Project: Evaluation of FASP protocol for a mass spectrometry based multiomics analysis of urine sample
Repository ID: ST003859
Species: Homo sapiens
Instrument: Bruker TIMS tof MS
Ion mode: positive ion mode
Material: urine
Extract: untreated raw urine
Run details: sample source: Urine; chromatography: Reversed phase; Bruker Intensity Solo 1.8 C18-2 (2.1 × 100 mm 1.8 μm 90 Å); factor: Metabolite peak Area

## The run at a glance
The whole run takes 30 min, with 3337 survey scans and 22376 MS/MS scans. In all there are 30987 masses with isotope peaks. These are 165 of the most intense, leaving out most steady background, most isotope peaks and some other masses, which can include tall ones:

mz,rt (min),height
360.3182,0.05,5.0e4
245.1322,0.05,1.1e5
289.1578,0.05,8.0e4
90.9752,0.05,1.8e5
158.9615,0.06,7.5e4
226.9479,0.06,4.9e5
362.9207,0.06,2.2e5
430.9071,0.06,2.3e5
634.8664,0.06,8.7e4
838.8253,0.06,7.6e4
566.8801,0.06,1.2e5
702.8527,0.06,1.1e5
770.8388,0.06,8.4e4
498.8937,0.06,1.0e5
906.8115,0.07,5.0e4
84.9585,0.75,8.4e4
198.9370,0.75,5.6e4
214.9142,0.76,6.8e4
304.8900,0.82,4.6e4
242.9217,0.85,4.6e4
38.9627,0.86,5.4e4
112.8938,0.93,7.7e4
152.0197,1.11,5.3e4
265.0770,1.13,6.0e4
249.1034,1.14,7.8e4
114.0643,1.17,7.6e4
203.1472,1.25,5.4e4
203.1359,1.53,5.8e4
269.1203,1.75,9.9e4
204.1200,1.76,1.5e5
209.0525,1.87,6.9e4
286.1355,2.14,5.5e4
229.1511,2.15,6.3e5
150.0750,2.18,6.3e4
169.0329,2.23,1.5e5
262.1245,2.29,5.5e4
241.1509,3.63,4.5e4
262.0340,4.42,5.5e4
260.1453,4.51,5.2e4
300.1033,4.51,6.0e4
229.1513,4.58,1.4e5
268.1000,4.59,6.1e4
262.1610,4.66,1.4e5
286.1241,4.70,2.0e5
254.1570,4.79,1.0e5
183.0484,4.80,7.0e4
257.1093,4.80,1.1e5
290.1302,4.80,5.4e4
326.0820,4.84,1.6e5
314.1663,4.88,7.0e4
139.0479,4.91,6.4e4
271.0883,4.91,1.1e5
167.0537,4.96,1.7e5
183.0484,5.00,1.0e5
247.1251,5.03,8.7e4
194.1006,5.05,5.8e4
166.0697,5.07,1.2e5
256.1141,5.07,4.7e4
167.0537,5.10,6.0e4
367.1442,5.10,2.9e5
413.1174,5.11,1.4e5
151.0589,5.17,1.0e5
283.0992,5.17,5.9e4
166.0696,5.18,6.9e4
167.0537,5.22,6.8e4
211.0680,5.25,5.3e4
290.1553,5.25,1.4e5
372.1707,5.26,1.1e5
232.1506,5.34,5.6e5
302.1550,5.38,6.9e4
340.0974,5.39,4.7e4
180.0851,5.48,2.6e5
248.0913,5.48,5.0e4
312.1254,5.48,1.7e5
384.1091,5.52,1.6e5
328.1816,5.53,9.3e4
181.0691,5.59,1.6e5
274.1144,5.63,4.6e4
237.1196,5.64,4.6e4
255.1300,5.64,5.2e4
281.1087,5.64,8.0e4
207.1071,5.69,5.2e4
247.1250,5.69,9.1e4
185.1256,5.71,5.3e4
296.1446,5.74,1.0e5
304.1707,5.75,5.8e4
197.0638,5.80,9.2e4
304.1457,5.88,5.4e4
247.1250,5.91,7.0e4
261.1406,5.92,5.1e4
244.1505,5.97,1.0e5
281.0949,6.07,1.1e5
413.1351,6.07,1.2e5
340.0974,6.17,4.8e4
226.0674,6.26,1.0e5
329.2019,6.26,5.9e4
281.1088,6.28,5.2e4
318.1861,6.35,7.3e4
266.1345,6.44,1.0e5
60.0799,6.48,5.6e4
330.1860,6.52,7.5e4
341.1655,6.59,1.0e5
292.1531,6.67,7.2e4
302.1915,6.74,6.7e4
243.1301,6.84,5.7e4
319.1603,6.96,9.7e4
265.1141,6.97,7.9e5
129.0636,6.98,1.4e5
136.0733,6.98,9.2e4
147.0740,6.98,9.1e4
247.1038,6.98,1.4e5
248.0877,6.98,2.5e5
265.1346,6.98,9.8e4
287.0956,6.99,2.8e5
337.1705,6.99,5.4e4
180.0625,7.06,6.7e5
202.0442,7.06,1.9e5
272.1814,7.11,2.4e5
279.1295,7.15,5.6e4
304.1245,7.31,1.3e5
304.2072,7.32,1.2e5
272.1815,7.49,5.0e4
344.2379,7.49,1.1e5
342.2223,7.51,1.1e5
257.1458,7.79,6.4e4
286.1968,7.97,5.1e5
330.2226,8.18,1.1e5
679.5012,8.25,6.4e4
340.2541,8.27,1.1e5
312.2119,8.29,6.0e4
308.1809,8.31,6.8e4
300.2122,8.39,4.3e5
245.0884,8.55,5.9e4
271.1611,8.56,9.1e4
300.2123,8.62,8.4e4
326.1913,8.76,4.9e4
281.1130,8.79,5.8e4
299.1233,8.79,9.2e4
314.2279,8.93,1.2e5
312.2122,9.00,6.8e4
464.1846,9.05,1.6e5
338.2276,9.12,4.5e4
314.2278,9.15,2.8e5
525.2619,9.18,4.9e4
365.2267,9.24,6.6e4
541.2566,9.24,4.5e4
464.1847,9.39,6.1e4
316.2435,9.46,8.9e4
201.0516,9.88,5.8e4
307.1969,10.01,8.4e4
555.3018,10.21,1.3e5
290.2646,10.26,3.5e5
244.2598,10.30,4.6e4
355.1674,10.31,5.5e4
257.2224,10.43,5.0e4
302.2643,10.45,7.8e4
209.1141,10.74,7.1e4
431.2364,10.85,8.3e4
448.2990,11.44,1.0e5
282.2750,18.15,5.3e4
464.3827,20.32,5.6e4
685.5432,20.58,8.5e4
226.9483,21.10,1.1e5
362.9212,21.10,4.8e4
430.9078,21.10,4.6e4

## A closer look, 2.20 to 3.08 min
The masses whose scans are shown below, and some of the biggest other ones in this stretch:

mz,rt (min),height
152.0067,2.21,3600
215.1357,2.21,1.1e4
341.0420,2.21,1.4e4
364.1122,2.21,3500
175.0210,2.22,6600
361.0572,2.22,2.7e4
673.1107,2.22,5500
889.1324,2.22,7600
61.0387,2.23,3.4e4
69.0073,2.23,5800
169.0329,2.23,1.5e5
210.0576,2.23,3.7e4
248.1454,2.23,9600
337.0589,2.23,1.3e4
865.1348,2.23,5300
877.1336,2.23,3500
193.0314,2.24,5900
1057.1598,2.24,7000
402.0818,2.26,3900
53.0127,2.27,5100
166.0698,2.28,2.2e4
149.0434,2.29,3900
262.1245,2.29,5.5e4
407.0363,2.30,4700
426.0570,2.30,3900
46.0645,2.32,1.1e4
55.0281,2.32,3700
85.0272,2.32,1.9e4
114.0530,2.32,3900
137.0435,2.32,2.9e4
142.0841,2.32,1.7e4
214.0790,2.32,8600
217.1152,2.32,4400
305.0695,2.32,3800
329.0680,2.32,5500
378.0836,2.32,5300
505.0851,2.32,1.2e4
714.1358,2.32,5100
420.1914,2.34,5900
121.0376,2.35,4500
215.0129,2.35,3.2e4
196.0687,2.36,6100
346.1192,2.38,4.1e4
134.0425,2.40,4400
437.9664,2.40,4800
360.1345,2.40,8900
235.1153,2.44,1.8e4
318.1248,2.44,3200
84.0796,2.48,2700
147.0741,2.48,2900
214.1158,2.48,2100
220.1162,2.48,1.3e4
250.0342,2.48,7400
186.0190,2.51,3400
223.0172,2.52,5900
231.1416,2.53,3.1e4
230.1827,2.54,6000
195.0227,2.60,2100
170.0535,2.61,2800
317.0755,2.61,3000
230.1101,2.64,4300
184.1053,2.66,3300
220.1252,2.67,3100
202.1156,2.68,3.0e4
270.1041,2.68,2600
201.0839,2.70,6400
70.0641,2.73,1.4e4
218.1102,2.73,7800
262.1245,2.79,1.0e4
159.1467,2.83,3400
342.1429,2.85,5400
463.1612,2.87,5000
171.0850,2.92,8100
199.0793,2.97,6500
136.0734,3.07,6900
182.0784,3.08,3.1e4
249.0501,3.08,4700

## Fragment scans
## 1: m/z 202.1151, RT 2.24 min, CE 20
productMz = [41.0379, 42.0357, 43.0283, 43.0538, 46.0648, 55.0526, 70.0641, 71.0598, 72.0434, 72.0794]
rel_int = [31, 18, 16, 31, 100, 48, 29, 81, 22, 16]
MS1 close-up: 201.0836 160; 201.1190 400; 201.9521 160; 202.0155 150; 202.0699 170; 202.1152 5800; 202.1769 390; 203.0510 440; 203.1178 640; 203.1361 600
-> [M+H]+ of C8H15N3O3; best candidate, uncertain: 2-Oxo-5-(3,3-dimethylguanidine-1-yl)pentanoic acid, CN(C)C(N)=NCCCC(=O)C(=O)O. Class: Carboxylic acids and derivatives. This scan alone may not settle the call.
Candidates for C8H15N3O3 [M+H]+, with the chance of each:
- 0.62 2-Oxo-5-(3,3-dimethylguanidine-1-yl)pentanoic acid, CN(C)C(N)=NCCCC(=O)C(=O)O
- 0.04 CN(C)NC=NCCCC(=O)C(=O)O
- 0.34 something else
Fragment ions:
- 72.0794: C4H10N+
- 72.0434: C3H6NO+
- 71.0598: C3H7N2+
- 70.0641: C4H8N+
- 55.0526: C4H7+
- 46.0648: C2H8N+
- 43.0538: C3H7+
- 41.0379: C3H5+

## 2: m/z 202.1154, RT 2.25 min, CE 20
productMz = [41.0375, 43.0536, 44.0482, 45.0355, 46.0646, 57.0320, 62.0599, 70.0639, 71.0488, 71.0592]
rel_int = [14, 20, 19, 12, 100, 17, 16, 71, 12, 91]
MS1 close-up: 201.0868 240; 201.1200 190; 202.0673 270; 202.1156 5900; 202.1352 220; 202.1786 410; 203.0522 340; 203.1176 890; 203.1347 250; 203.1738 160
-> [M+H]+ of C8H15N3O3; best candidate, uncertain: 2-Oxo-5-(3,3-dimethylguanidine-1-yl)pentanoic acid, CN(C)C(N)=NCCCC(=O)C(=O)O.
Candidates for C8H15N3O3 [M+H]+, with the chance of each:
- 0.65 2-Oxo-5-(3,3-dimethylguanidine-1-yl)pentanoic acid, CN(C)C(N)=NCCCC(=O)C(=O)O
- 0.05 CN(C)NC=NCCCC(=O)C(=O)O
- 0.30 something else
Fragment ions:
- 71.0592: C3H7N2+
- 71.0488: C4H7O+
- 70.0639: C4H8N+
- 62.0599: C2H8NO+
- 46.0646: C2H8N+
- 44.0482: C2H6N+
- 43.0536: C3H7+
- 41.0375: C3H5+

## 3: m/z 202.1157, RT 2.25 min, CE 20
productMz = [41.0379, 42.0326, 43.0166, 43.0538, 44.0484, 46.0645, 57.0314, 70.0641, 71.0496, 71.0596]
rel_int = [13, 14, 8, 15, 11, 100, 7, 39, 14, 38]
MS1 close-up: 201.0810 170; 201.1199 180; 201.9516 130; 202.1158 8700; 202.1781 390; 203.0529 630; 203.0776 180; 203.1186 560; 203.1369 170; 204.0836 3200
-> [M+H]+ of C8H15N3O3; best candidate, uncertain: 2-Oxo-5-(3,3-dimethylguanidine-1-yl)pentanoic acid, CN(C)C(N)=NCCCC(=O)C(=O)O. Class: Carboxylic acids and derivatives.
Candidates for C8H15N3O3 [M+H]+, with the chance of each:
- 0.65 2-Oxo-5-(3,3-dimethylguanidine-1-yl)pentanoic acid, CN(C)C(N)=NCCCC(=O)C(=O)O
- 0.05 CN(C)NC=NCCCC(=O)C(=O)O
- 0.30 something else
Fragment ions:
- 71.0596: C3H7N2+
- 71.0496: C4H7O+
- 70.0641: C4H8N+
- 46.0645: C2H8N+
- 44.0484: C2H6N+
- 43.0538: C3H7+
- 43.0166: C2H3O+
- 42.0326: C2H4N+
- 41.0379: C3H5+

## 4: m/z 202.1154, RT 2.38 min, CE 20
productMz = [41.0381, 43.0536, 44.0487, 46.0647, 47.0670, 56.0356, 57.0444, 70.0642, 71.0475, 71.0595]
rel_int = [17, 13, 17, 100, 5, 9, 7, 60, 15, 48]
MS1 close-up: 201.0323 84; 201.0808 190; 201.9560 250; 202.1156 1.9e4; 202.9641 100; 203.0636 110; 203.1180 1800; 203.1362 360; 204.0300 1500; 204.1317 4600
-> [M+H]+ of C8H15N3O3; best candidate, uncertain: 2-Oxo-5-(3,3-dimethylguanidine-1-yl)pentanoic acid, CN(C)C(N)=NCCCC(=O)C(=O)O. Class: Carboxylic acids and derivatives.
Candidates for C8H15N3O3 [M+H]+, with the chance of each:
- 0.66 2-Oxo-5-(3,3-dimethylguanidine-1-yl)pentanoic acid, CN(C)C(N)=NCCCC(=O)C(=O)O
- 0.05 CN(C)NC=NCCCC(=O)C(=O)O
- 0.29 something else
Fragment ions:
- 71.0595: C3H7N2+
- 70.0642: C4H8N+
- 57.0444: C2H5N2+
- 46.0647: C2H8N+
- 44.0487: C2H6N+
- 43.0536: C3H7+
- 41.0381: C3H5+

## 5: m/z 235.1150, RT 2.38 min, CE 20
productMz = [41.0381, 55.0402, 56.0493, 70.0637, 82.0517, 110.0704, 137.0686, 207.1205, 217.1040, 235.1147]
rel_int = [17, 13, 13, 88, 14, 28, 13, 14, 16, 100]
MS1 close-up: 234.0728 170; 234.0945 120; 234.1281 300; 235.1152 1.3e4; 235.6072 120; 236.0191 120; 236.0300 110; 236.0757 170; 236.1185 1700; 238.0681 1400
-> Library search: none. No confident formula. Precursor loses H2O to 217.1040, CO to 207.1205. Low-mass fragments fit 70.0637 C4H8N+, 56.0493 C3H6N+, 41.0381 C3H5+.

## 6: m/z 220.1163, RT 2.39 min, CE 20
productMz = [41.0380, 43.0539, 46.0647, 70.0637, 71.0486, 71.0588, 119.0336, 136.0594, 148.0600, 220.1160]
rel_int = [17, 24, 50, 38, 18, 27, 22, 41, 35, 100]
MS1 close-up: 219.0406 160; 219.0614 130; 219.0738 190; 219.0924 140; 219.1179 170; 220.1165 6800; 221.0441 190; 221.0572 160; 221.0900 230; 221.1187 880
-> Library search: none. Ranked ion formulas (unconfirmed): C9H18NO5+, score 0.73; C10H14N5O+, score 0.21. The first would be C9H17NO5 as [M+H]+. Assuming C9H18NO5+: assigned product ions: 148.0600 C5H10NO4+, 136.0594 C4H10NO4+, 119.0336 C4H7O4+, 71.0486 C4H7O+, 70.0637 C4H8N+, 46.0647 C2H8N+, 43.0539 C3H7+, 41.0380 C3H5+.

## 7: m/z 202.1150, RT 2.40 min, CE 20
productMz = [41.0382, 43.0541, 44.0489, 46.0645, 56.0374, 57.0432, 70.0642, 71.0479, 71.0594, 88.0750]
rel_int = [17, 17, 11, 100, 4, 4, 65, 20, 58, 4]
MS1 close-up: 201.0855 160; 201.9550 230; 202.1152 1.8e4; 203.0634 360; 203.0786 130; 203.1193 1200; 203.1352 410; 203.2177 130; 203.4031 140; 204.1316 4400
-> [M+H]+ of C8H15N3O3; best candidate, uncertain: 2-Oxo-5-(3,3-dimethylguanidine-1-yl)pentanoic acid, CN(C)C(N)=NCCCC(=O)C(=O)O.
Candidates for C8H15N3O3 [M+H]+, with the chance of each:
- 0.67 2-Oxo-5-(3,3-dimethylguanidine-1-yl)pentanoic acid, CN(C)C(N)=NCCCC(=O)C(=O)O
- 0.05 CN(C)NC=NCCCC(=O)C(=O)O
- 0.28 something else
Fragment ions:
- 71.0594: C3H7N2+
- 71.0479: C4H7O+
- 70.0642: C4H8N+
- 57.0432: C2H5N2+
- 46.0645: C2H8N+
- 44.0489: C2H6N+
- 43.0541: C3H7+
- 41.0382: C3H5+

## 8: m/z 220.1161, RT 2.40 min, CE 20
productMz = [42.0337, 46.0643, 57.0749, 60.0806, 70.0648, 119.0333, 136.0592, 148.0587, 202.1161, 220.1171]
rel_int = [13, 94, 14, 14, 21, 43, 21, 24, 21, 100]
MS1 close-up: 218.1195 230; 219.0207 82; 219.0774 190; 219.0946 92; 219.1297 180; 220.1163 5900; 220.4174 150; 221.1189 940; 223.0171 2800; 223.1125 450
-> Best ion formula, uncertain: C9H18NO5+. This scan alone may not settle the call.
Fragment ions:
- 220.1171: C9H18NO5+ (precursor)
- 148.0587: C5H10NO4+ loss of C4H8O
- 136.0592: C4H10NO4+ loss of C5H8O
- 119.0333: C4H7O4+
- 70.0648: C4H8N+
- 60.0806: C3H10N+
- 46.0643: C2H8N+
- 42.0337: C2H4N+

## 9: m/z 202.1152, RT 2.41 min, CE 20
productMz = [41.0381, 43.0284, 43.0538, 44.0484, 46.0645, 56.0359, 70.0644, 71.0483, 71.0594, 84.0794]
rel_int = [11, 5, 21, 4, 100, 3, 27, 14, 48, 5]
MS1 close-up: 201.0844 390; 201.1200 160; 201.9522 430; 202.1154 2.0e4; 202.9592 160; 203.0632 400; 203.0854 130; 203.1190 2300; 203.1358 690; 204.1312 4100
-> [M+H]+ of C8H15N3O3; best candidate, uncertain: 2-Oxo-5-(3,3-dimethylguanidine-1-yl)pentanoic acid, CN(C)C(N)=NCCCC(=O)C(=O)O. Class: Carboxylic acids and derivatives.
Candidates for C8H15N3O3 [M+H]+, with the chance of each:
- 0.66 2-Oxo-5-(3,3-dimethylguanidine-1-yl)pentanoic acid, CN(C)C(N)=NCCCC(=O)C(=O)O
- 0.05 CN(C)NC=NCCCC(=O)C(=O)O
- 0.29 something else
Fragment ions:
- 84.0794: C5H10N+
- 71.0594: C3H7N2+
- 71.0483: C4H7O+
- 70.0644: C4H8N+
- 46.0645: C2H8N+
- 44.0484: C2H6N+
- 43.0538: C3H7+
- 41.0381: C3H5+

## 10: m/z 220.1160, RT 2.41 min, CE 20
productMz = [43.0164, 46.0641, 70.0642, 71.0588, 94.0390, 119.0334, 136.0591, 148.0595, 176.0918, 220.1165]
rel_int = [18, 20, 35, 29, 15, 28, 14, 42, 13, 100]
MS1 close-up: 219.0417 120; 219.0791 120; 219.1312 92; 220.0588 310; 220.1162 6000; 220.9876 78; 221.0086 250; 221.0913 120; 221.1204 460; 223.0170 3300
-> Best ion formula, uncertain: C9H18NO5+. This scan alone may not settle the call.
Fragment ions:
- 220.1165: C9H18NO5+ (precursor)
- 176.0918: C7H14NO4+ loss of C2H4O
- 148.0595: C5H10NO4+ loss of C4H8O
- 136.0591: C4H10NO4+ loss of C5H8O
- 119.0334: C4H7O4+
- 70.0642: C4H8N+
- 46.0641: C2H8N+
- 43.0164: C2H3O+

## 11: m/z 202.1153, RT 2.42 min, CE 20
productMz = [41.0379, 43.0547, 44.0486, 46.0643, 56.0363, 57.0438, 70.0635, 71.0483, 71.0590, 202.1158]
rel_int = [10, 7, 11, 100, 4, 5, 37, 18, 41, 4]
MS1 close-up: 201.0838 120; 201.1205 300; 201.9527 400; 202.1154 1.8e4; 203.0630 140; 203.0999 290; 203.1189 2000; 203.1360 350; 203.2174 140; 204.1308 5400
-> [M+H]+ of C8H15N3O3; best candidate, uncertain: 2-Oxo-5-(3,3-dimethylguanidine-1-yl)pentanoic acid, CN(C)C(N)=NCCCC(=O)C(=O)O. Class: Carboxylic acids and derivatives.
Candidates for C8H15N3O3 [M+H]+, with the chance of each:
- 0.67 2-Oxo-5-(3,3-dimethylguanidine-1-yl)pentanoic acid, CN(C)C(N)=NCCCC(=O)C(=O)O
- 0.05 CN(C)NC=NCCCC(=O)C(=O)O
- 0.28 something else
Fragment ions:
- 202.1158: C8H16N3O3+ (precursor)
- 71.0590: C3H7N2+
- 71.0483: C4H7O+
- 70.0635: C4H8N+
- 57.0438: C2H5N2+
- 46.0643: C2H8N+
- 44.0486: C2H6N+
- 43.0547: C3H7+
- 41.0379: C3H5+

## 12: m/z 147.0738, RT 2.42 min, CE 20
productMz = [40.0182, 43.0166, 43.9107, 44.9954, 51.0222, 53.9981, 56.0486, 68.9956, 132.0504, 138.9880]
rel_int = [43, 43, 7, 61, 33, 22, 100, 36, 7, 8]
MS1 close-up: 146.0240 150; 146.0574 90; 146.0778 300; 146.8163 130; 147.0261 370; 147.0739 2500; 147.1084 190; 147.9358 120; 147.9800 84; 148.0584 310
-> Best ion formula, uncertain: C5H11N2O3+. This scan alone may not settle the call.
Fragment ions:
- 68.9956: C3HO2+
- 56.0486: C3H6N+ loss of C2H5NO3
- 53.9981: C2NO+
- 51.0222: C4H3+
- 44.9954: CHO2+
- 43.0166: C2H3O+
- 40.0182: C2H2N+

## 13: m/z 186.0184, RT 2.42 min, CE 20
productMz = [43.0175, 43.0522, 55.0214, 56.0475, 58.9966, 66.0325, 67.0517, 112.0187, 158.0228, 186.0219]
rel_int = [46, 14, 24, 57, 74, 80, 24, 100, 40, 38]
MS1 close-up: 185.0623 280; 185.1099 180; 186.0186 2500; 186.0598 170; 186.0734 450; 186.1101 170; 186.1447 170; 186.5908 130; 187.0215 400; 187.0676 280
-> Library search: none. Ranked ion formulas (unconfirmed): C5H9NNaO3S+, score 0.21. Precursor loses CO to 158.0228, C2H2O3 to 112.0187. Low-mass fragments fit 56.0475 C3H6N+, 43.0522 C3H7+.

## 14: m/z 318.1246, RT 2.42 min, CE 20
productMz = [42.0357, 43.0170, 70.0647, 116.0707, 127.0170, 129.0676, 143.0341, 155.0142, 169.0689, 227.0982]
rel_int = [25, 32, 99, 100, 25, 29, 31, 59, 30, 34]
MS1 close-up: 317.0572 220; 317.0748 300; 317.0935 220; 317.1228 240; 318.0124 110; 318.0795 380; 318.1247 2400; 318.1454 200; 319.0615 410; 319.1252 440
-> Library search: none. Ranked ion formulas (unconfirmed): C16H20N3O2S+, score 0.85. The first would be C16H19N3O2S as [M+H]+. Assuming C16H20N3O2S+: fragments: 169.0689 C9H13OS+, 155.0142 C7H7O2S+, 129.0676 C10H9+, 116.0707 C5H10NO2+, 70.0647 C4H8N+, 43.0170 C2H3O+.

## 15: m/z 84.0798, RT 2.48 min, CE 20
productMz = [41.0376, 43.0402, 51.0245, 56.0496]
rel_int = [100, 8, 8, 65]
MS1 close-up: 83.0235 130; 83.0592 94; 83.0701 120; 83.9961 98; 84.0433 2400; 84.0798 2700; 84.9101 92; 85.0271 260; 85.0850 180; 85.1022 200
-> Ion formula C5H10N+; adduct and structure open.
Candidates for C5H9N [M+H]+, with the chance of each:
- 0.35 Pentanenitrile, CCCCC#N
- 0.09 1,2,3,6-Tetrahydropyridine, C1=CCNCC1
- 0.05 2-Methylbutyronitrile, CCC(C)C#N
- 0.51 something else
Fragment ions:
- 56.0496: C3H6N+ loss of C2H4
- 41.0376: C3H5+ loss of C2H5N

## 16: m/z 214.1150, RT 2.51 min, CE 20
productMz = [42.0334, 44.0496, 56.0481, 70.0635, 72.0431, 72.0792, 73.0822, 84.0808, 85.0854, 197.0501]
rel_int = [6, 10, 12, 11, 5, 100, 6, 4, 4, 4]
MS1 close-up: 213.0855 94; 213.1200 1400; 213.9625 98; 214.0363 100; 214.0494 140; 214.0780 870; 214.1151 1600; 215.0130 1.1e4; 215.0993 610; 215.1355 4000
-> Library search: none. Ranked ion formulas (unconfirmed): C9H16N3O3+, score 0.18. Low-mass fragments fit 72.0792 C4H10N+, 72.0431 C3H6NO+, 70.0635 C4H8N+, 56.0481 C3H6N+, 44.0496 C2H6N+, 42.0334 C2H4N+. The spectrum may be mixed.

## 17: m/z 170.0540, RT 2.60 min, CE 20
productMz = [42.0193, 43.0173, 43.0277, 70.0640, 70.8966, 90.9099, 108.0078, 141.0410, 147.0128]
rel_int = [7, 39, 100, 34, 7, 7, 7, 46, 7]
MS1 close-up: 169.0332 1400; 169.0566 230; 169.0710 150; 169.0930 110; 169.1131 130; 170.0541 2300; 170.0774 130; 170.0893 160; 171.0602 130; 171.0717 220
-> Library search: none. Ranked ion formulas (unconfirmed): C6H8N3O3+, score 0.81. The first would be C6H7N3O3 as [M+H]+. Assuming C6H8N3O3+: assigned ions: 70.0640 C4H8N+, 43.0173 C2H3O+.

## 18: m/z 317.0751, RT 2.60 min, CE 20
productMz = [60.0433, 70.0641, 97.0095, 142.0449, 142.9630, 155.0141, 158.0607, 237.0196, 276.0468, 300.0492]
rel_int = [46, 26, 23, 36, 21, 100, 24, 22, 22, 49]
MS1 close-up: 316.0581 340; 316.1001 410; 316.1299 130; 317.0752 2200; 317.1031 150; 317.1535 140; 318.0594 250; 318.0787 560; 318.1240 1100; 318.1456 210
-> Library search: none. Ranked ion formulas (unconfirmed): C10H18N2NaO6S+, score 0.23. Precursor loses NH3 to 300.0492. Low-mass fragments fit 70.0641 C4H8N+, 60.0433 C2H6NO+.

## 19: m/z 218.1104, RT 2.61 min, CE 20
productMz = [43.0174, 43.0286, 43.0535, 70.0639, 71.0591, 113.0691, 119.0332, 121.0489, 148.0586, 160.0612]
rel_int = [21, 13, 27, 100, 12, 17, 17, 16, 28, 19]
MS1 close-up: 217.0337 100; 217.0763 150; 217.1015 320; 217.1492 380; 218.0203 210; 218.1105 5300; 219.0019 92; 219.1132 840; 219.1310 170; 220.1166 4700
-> [M+H]+ of C8H15N3O4; best candidate, uncertain: Acetylcitrulline, CC(=O)NC(CCCNC(N)=O)C(=O)O. Class: Carboxylic acids and derivatives. This scan alone may not settle the call.
Candidates for C8H15N3O4 [M+H]+, with the chance of each:
- 0.68 Acetylcitrulline, CC(=O)NC(CCCNC(N)=O)C(=O)O
- 0.32 something else
Fragment ions:
- 160.0612: C6H10NO4+ loss of C2H6N2
- 148.0586: C5H10NO4+ loss of C3H6N2
- 121.0489: C4H9O4+ loss of C4H7N3
- 119.0332: C4H7O4+ loss of C4H9N3
- 113.0691: C5H9N2O+
- 71.0591: C3H7N2+
- 70.0639: C4H8N+
- 43.0535: C3H7+
- 43.0174: C2H3O+

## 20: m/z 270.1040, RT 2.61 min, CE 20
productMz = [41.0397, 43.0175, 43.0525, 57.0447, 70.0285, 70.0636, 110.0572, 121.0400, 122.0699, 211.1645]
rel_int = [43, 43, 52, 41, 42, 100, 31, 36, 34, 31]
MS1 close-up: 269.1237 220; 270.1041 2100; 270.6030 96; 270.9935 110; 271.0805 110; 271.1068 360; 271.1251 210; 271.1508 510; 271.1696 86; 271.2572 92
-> Best ion formula, uncertain: C9H17N3NaO5+. Another ion of the same compound would help confirm this.
Fragment ions:
- 121.0400: C6H5N2O+
- 70.0636: C4H8N+
- 70.0285: C3H4NO+
- 57.0447: C2H5N2+
- 43.0525: C3H7+
- 43.0175: C2H3O+
- 41.0397: C3H5+

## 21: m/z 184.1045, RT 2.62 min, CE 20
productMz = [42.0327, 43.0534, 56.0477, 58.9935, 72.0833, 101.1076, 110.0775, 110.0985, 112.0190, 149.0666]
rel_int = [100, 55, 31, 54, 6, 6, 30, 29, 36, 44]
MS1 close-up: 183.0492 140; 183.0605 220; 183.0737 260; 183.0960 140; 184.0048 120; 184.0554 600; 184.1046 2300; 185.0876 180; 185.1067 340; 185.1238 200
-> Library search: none. No confident formula. Precursor loses H2O + NH3 to 149.0666. Low-mass fragments fit 101.1076 C5H13N2+, 56.0477 C3H6N+, 43.0534 C3H7+, 42.0327 C2H4N+.

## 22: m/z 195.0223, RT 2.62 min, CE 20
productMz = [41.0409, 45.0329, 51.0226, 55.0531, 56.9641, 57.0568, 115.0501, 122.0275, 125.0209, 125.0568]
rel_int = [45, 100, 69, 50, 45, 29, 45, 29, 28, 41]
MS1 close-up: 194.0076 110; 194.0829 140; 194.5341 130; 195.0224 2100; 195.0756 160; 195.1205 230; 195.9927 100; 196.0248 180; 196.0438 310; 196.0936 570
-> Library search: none. Ranked ion formulas (unconfirmed): C8H7N2O2S+, score 0.18.

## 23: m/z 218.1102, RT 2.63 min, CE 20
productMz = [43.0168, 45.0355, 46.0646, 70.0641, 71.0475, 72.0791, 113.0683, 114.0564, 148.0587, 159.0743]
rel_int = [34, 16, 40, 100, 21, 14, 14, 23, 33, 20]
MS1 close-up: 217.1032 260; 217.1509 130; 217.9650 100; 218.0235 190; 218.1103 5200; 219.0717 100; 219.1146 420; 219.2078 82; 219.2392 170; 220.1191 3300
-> Likely Acetylcitrulline, CC(=O)NC(CCCNC(N)=O)C(=O)O (C8H15N3O4, [M+H]+). Class: Carboxylic acids and derivatives.
Candidates for C8H15N3O4 [M+H]+, with the chance of each:
- 0.71 Acetylcitrulline, CC(=O)NC(CCCNC(N)=O)C(=O)O
- 0.29 something else
Fragment ions:
- 159.0743: C6H11N2O3+ from *C(CCCNC(N)=O)C(=O)O
- 148.0587: C5H10NO4+ loss of C3H6N2
- 72.0791: C4H10N+
- 70.0641: C4H8N+
- 46.0646: C2H8N+
- 43.0168: C2H3O+

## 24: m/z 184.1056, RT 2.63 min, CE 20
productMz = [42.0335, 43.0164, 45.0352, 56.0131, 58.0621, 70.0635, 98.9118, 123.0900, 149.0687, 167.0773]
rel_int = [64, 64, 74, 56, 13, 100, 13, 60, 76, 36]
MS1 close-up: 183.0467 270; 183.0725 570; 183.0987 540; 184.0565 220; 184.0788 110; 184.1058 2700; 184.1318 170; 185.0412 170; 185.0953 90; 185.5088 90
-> Ion formula C8H14N3O2+; adduct and structure open. This scan alone may not settle the call.
Fragment ions:
- 149.0687: C8H9N2O+ loss of H2O + NH3
- 123.0900: C7H11N2+ loss of CH3NO2
- 70.0635: C4H8N+
- 56.0131: C2H2NO+
- 42.0335: C2H4N+

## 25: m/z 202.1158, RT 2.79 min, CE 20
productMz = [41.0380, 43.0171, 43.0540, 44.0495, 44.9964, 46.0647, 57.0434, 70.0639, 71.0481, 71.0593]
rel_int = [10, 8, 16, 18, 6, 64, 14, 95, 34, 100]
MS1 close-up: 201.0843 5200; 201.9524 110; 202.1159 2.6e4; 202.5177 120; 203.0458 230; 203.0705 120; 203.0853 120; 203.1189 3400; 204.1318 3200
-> Ion C8H16N3O3+, likely [M+H]+ of C8H15N3O3; structure open. Class: Carboxylic acids and derivatives.
Candidates for C8H15N3O3 [M+H]+, with the chance of each:
- 0.34 2-Oxo-5-(3,3-dimethylguanidine-1-yl)pentanoic acid, CN(C)C(N)=NCCCC(=O)C(=O)O
- 0.26 5-(3,3'-dimethylguanidino)-2-oxopentanoate, CN=C(NC)NCCCC(=O)C(=O)O
- 0.05 CN(C)NC=NCCCC(=O)C(=O)O
- 0.35 something else
Fragment ions:
- 71.0593: C3H7N2+
- 71.0481: C4H7O+
- 70.0639: C4H8N+
- 57.0434: C2H5N2+
- 46.0647: C2H8N+
- 44.9964: CHO2+
- 44.0495: C2H6N+
- 43.0540: C3H7+
- 43.0171: C2H3O+
- 41.0380: C3H5+

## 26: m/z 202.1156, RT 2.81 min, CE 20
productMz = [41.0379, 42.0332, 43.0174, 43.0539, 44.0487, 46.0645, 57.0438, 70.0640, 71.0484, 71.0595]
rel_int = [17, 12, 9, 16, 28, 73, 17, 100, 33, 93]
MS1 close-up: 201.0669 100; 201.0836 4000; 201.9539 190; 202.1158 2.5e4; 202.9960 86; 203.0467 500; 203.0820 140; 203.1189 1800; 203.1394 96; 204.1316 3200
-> Ion C8H16N3O3+, likely [M+H]+ of C8H15N3O3; structure open. Class: Carboxylic acids and derivatives.
Candidates for C8H15N3O3 [M+H]+, with the chance of each:
- 0.34 2-Oxo-5-(3,3-dimethylguanidine-1-yl)pentanoic acid, CN(C)C(N)=NCCCC(=O)C(=O)O
- 0.26 5-(3,3'-dimethylguanidino)-2-oxopentanoate, CN=C(NC)NCCCC(=O)C(=O)O
- 0.05 CN(C)NC=NCCCC(=O)C(=O)O
- 0.35 something else
Fragment ions:
- 71.0595: C3H7N2+
- 71.0484: C4H7O+
- 70.0640: C4H8N+
- 57.0438: C2H5N2+
- 46.0645: C2H8N+
- 44.0487: C2H6N+
- 43.0539: C3H7+
- 43.0174: C2H3O+
- 42.0332: C2H4N+
- 41.0379: C3H5+

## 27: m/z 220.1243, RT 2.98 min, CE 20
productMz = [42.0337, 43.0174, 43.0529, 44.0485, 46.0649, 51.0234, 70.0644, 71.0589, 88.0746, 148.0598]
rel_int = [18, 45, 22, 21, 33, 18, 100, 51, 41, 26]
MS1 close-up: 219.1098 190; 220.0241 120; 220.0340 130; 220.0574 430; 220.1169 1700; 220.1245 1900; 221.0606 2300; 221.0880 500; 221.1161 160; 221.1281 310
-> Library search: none. No confident formula. Low-mass fragments fit 46.0649 C2H8N+. The spectrum may be mixed.

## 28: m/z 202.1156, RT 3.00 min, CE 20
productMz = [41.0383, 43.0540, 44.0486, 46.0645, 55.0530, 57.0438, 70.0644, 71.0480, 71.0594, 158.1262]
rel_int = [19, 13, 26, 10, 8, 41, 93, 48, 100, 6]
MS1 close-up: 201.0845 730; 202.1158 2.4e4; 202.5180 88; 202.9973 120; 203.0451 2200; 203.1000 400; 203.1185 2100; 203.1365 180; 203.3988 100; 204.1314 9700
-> Ion C8H16N3O3+, likely [M+H]+ of C8H15N3O3; structure open. Class: Carboxylic acids and derivatives.
Candidates for C8H15N3O3 [M+H]+, with the chance of each:
- 0.35 2-Oxo-5-(3,3-dimethylguanidine-1-yl)pentanoic acid, CN(C)C(N)=NCCCC(=O)C(=O)O
- 0.26 5-(3,3'-dimethylguanidino)-2-oxopentanoate, CN=C(NC)NCCCC(=O)C(=O)O
- 0.05 CN(C)NC=NCCCC(=O)C(=O)O
- 0.34 something else
Fragment ions:
- 158.1262: C7H16N3O+ loss of CO2
- 71.0594: C3H7N2+
- 71.0480: C4H7O+
- 70.0644: C4H8N+
- 57.0438: C2H5N2+
- 55.0530: C4H7+
- 46.0645: C2H8N+
- 44.0486: C2H6N+
- 43.0540: C3H7+
- 41.0383: C3H5+

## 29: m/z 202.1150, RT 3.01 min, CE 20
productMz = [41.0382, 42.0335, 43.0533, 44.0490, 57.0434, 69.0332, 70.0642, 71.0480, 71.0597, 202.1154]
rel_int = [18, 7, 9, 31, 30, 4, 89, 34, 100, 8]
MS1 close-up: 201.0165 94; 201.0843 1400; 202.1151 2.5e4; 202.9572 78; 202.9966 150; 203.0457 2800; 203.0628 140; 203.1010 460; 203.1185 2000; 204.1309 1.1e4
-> Ion C8H16N3O3+, likely [M+H]+ of C8H15N3O3; structure open. Class: Carboxylic acids and derivatives.
Candidates for C8H15N3O3 [M+H]+, with the chance of each:
- 0.35 2-Oxo-5-(3,3-dimethylguanidine-1-yl)pentanoic acid, CN(C)C(N)=NCCCC(=O)C(=O)O
- 0.26 5-(3,3'-dimethylguanidino)-2-oxopentanoate, CN=C(NC)NCCCC(=O)C(=O)O
- 0.05 CN(C)NC=NCCCC(=O)C(=O)O
- 0.34 something else
Fragment ions:
- 202.1154: C8H16N3O3+ (precursor)
- 71.0597: C3H7N2+
- 71.0480: C4H7O+
- 70.0642: C4H8N+
- 69.0332: C4H5O+
- 57.0434: C2H5N2+
- 44.0490: C2H6N+
- 43.0533: C3H7+
- 42.0335: C2H4N+
- 41.0382: C3H5+

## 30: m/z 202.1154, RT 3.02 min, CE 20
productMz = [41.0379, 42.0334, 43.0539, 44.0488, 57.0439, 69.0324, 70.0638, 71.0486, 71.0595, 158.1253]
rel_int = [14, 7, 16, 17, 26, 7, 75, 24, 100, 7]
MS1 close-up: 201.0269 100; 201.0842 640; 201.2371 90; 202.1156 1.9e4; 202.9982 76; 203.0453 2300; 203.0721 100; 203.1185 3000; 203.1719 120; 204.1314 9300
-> Ion C8H16N3O3+, likely [M+H]+ of C8H15N3O3; structure open. Class: Carboxylic acids and derivatives.
Candidates for C8H15N3O3 [M+H]+, with the chance of each:
- 0.35 2-Oxo-5-(3,3-dimethylguanidine-1-yl)pentanoic acid, CN(C)C(N)=NCCCC(=O)C(=O)O
- 0.26 5-(3,3'-dimethylguanidino)-2-oxopentanoate, CN=C(NC)NCCCC(=O)C(=O)O
- 0.05 CN(C)NC=NCCCC(=O)C(=O)O
- 0.34 something else
Fragment ions:
- 71.0595: C3H7N2+
- 71.0486: C4H7O+
- 70.0638: C4H8N+
- 69.0324: C4H5O+
- 57.0439: C2H5N2+
- 44.0488: C2H6N+
- 43.0539: C3H7+
- 42.0334: C2H4N+
- 41.0379: C3H5+

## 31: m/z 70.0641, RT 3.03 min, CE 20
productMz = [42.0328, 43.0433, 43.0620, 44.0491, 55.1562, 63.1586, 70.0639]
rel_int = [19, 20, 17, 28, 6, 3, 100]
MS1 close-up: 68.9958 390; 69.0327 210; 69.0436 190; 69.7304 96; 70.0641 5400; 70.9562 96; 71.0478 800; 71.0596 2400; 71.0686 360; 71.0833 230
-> Ion formula C4H8N+; adduct and structure open. This scan alone may not settle the call.
Fragment ions:
- 70.0639: C4H8N+ (precursor)
- 44.0491: C2H6N+ loss of C2H2
- 42.0328: C2H4N+ loss of C2H4

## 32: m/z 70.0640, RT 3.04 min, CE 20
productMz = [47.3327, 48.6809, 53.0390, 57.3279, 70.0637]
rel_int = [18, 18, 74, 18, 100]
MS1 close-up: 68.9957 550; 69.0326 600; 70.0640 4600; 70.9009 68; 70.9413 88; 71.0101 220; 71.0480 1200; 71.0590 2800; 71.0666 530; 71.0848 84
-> Best ion formula, uncertain: C4H8N+. Possibly formed in the source.
Fragment ions:
- 70.0637: C4H8N+ (precursor)
- 53.0390: C4H5+ loss of NH3

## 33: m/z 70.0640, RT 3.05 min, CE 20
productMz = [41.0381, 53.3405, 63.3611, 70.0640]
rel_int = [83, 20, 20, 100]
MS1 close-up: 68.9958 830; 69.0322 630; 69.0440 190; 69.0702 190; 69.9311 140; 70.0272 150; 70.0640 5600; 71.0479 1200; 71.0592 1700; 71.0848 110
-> Ion formula C4H8N+; adduct and structure open. This scan alone may not settle the call.
Candidates for C4H7N [M+H]+, with the chance of each:
- 0.12 2-methylcyclopropan-1-imine, CC1CC1=N
- 0.03 2-methylideneazetidine, C=C1CCN1
- 0.03 1-Pyrroline, C1=NCCC1
- 0.82 something else
Fragment ions:
- 70.0640: C4H8N+ (precursor)
- 41.0381: C3H5+ loss of CH3N

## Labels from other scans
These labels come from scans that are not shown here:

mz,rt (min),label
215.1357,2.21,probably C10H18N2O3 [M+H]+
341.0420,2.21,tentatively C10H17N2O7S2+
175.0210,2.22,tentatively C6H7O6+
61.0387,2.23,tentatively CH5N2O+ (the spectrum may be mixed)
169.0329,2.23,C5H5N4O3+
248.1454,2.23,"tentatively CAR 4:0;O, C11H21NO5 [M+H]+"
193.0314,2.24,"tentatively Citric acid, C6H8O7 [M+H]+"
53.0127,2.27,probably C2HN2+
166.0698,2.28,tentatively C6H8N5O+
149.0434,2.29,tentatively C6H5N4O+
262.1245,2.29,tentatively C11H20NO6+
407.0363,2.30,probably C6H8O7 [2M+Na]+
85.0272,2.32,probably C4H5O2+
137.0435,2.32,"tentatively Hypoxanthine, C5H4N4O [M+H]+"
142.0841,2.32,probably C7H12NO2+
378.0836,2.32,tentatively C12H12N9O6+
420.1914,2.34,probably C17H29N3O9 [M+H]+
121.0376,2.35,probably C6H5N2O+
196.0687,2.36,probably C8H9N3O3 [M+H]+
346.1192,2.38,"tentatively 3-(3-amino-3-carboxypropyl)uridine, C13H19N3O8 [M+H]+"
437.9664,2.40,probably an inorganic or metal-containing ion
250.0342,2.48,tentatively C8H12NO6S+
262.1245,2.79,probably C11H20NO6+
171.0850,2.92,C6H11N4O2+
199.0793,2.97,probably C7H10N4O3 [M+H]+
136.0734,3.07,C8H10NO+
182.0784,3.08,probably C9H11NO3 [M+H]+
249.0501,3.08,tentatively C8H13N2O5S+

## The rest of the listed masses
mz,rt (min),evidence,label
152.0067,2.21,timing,probably [M+H-NH3]+ of the molecule that gives 169.0329 (C5H4N4O3)
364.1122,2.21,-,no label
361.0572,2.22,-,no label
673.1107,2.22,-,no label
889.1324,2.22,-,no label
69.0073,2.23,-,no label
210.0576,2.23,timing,probably [M+NH4]+ of the molecule that gives 193.0314 (tentatively Citric acid)
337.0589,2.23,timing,probably [2M+H]+ of the molecule that gives 169.0329 (C5H4N4O3)
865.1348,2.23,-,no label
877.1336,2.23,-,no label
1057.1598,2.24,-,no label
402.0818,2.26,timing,probably [2M+NH4]+ of the molecule that gives 193.0314 (tentatively Citric acid)
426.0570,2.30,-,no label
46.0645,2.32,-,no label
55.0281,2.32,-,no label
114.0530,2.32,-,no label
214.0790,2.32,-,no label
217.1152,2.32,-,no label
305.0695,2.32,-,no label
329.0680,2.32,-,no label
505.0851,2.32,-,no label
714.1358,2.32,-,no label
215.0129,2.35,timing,probably [M+Na]+ of the molecule that gives 407.0363 (C6H8O7)
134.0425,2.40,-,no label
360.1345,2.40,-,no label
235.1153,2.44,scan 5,no label
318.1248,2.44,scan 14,no label
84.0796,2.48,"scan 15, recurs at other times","C5H10N+ (perhaps background, or a peak's tail)"
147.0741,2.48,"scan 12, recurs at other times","tentatively C5H11N2O3+ (perhaps background, or a peak's tail)"
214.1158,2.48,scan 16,no label
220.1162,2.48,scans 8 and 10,tentatively C9H18NO5+
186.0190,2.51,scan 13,no label
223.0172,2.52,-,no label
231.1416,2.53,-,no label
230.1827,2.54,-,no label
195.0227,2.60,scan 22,no label
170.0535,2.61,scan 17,no label
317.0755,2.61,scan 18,no label
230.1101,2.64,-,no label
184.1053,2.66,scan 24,probably C8H14N3O2+
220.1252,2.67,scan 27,no label
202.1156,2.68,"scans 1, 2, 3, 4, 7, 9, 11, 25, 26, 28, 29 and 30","tentatively 2-Oxo-5-(3,3-dimethylguanidine-1-yl)pentanoic acid, C8H15N3O3 [M+H]+"
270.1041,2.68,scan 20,tentatively C9H17N3NaO5+
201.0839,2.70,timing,probably [M+H-NH3]+ of the molecule that gives 218.1102 (likely Acetylcitrulline)
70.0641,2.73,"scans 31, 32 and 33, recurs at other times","probably C4H8N+ (perhaps background, or a peak's tail)"
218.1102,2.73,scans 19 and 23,"likely Acetylcitrulline, C8H15N3O4 [M+H]+"
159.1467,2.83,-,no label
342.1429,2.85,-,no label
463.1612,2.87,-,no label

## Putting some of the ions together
- At 2.23 min, 3 masses probably come from one molecule, C5H4N4O3: 169.0329 [M+H]+, 337.0589 [2M+H]+ and 152.0067 [M+H-NH3]+.
- At 2.24 min, 3 masses probably come from one molecule, tentatively Citric acid (C6H8O7): 193.0314 [M+H]+, 210.0576 [M+NH4]+ and 402.0818 [2M+NH4]+.
- At 2.30 min, 2 masses probably come from one molecule, C6H8O7: 407.0363 [2M+Na]+ and 215.0129 [M+Na]+.
- At 2.73 min, 2 masses probably come from one molecule, likely Acetylcitrulline (C8H15N3O4): 218.1102 [M+H]+ and 201.0839 [M+H-NH3]+.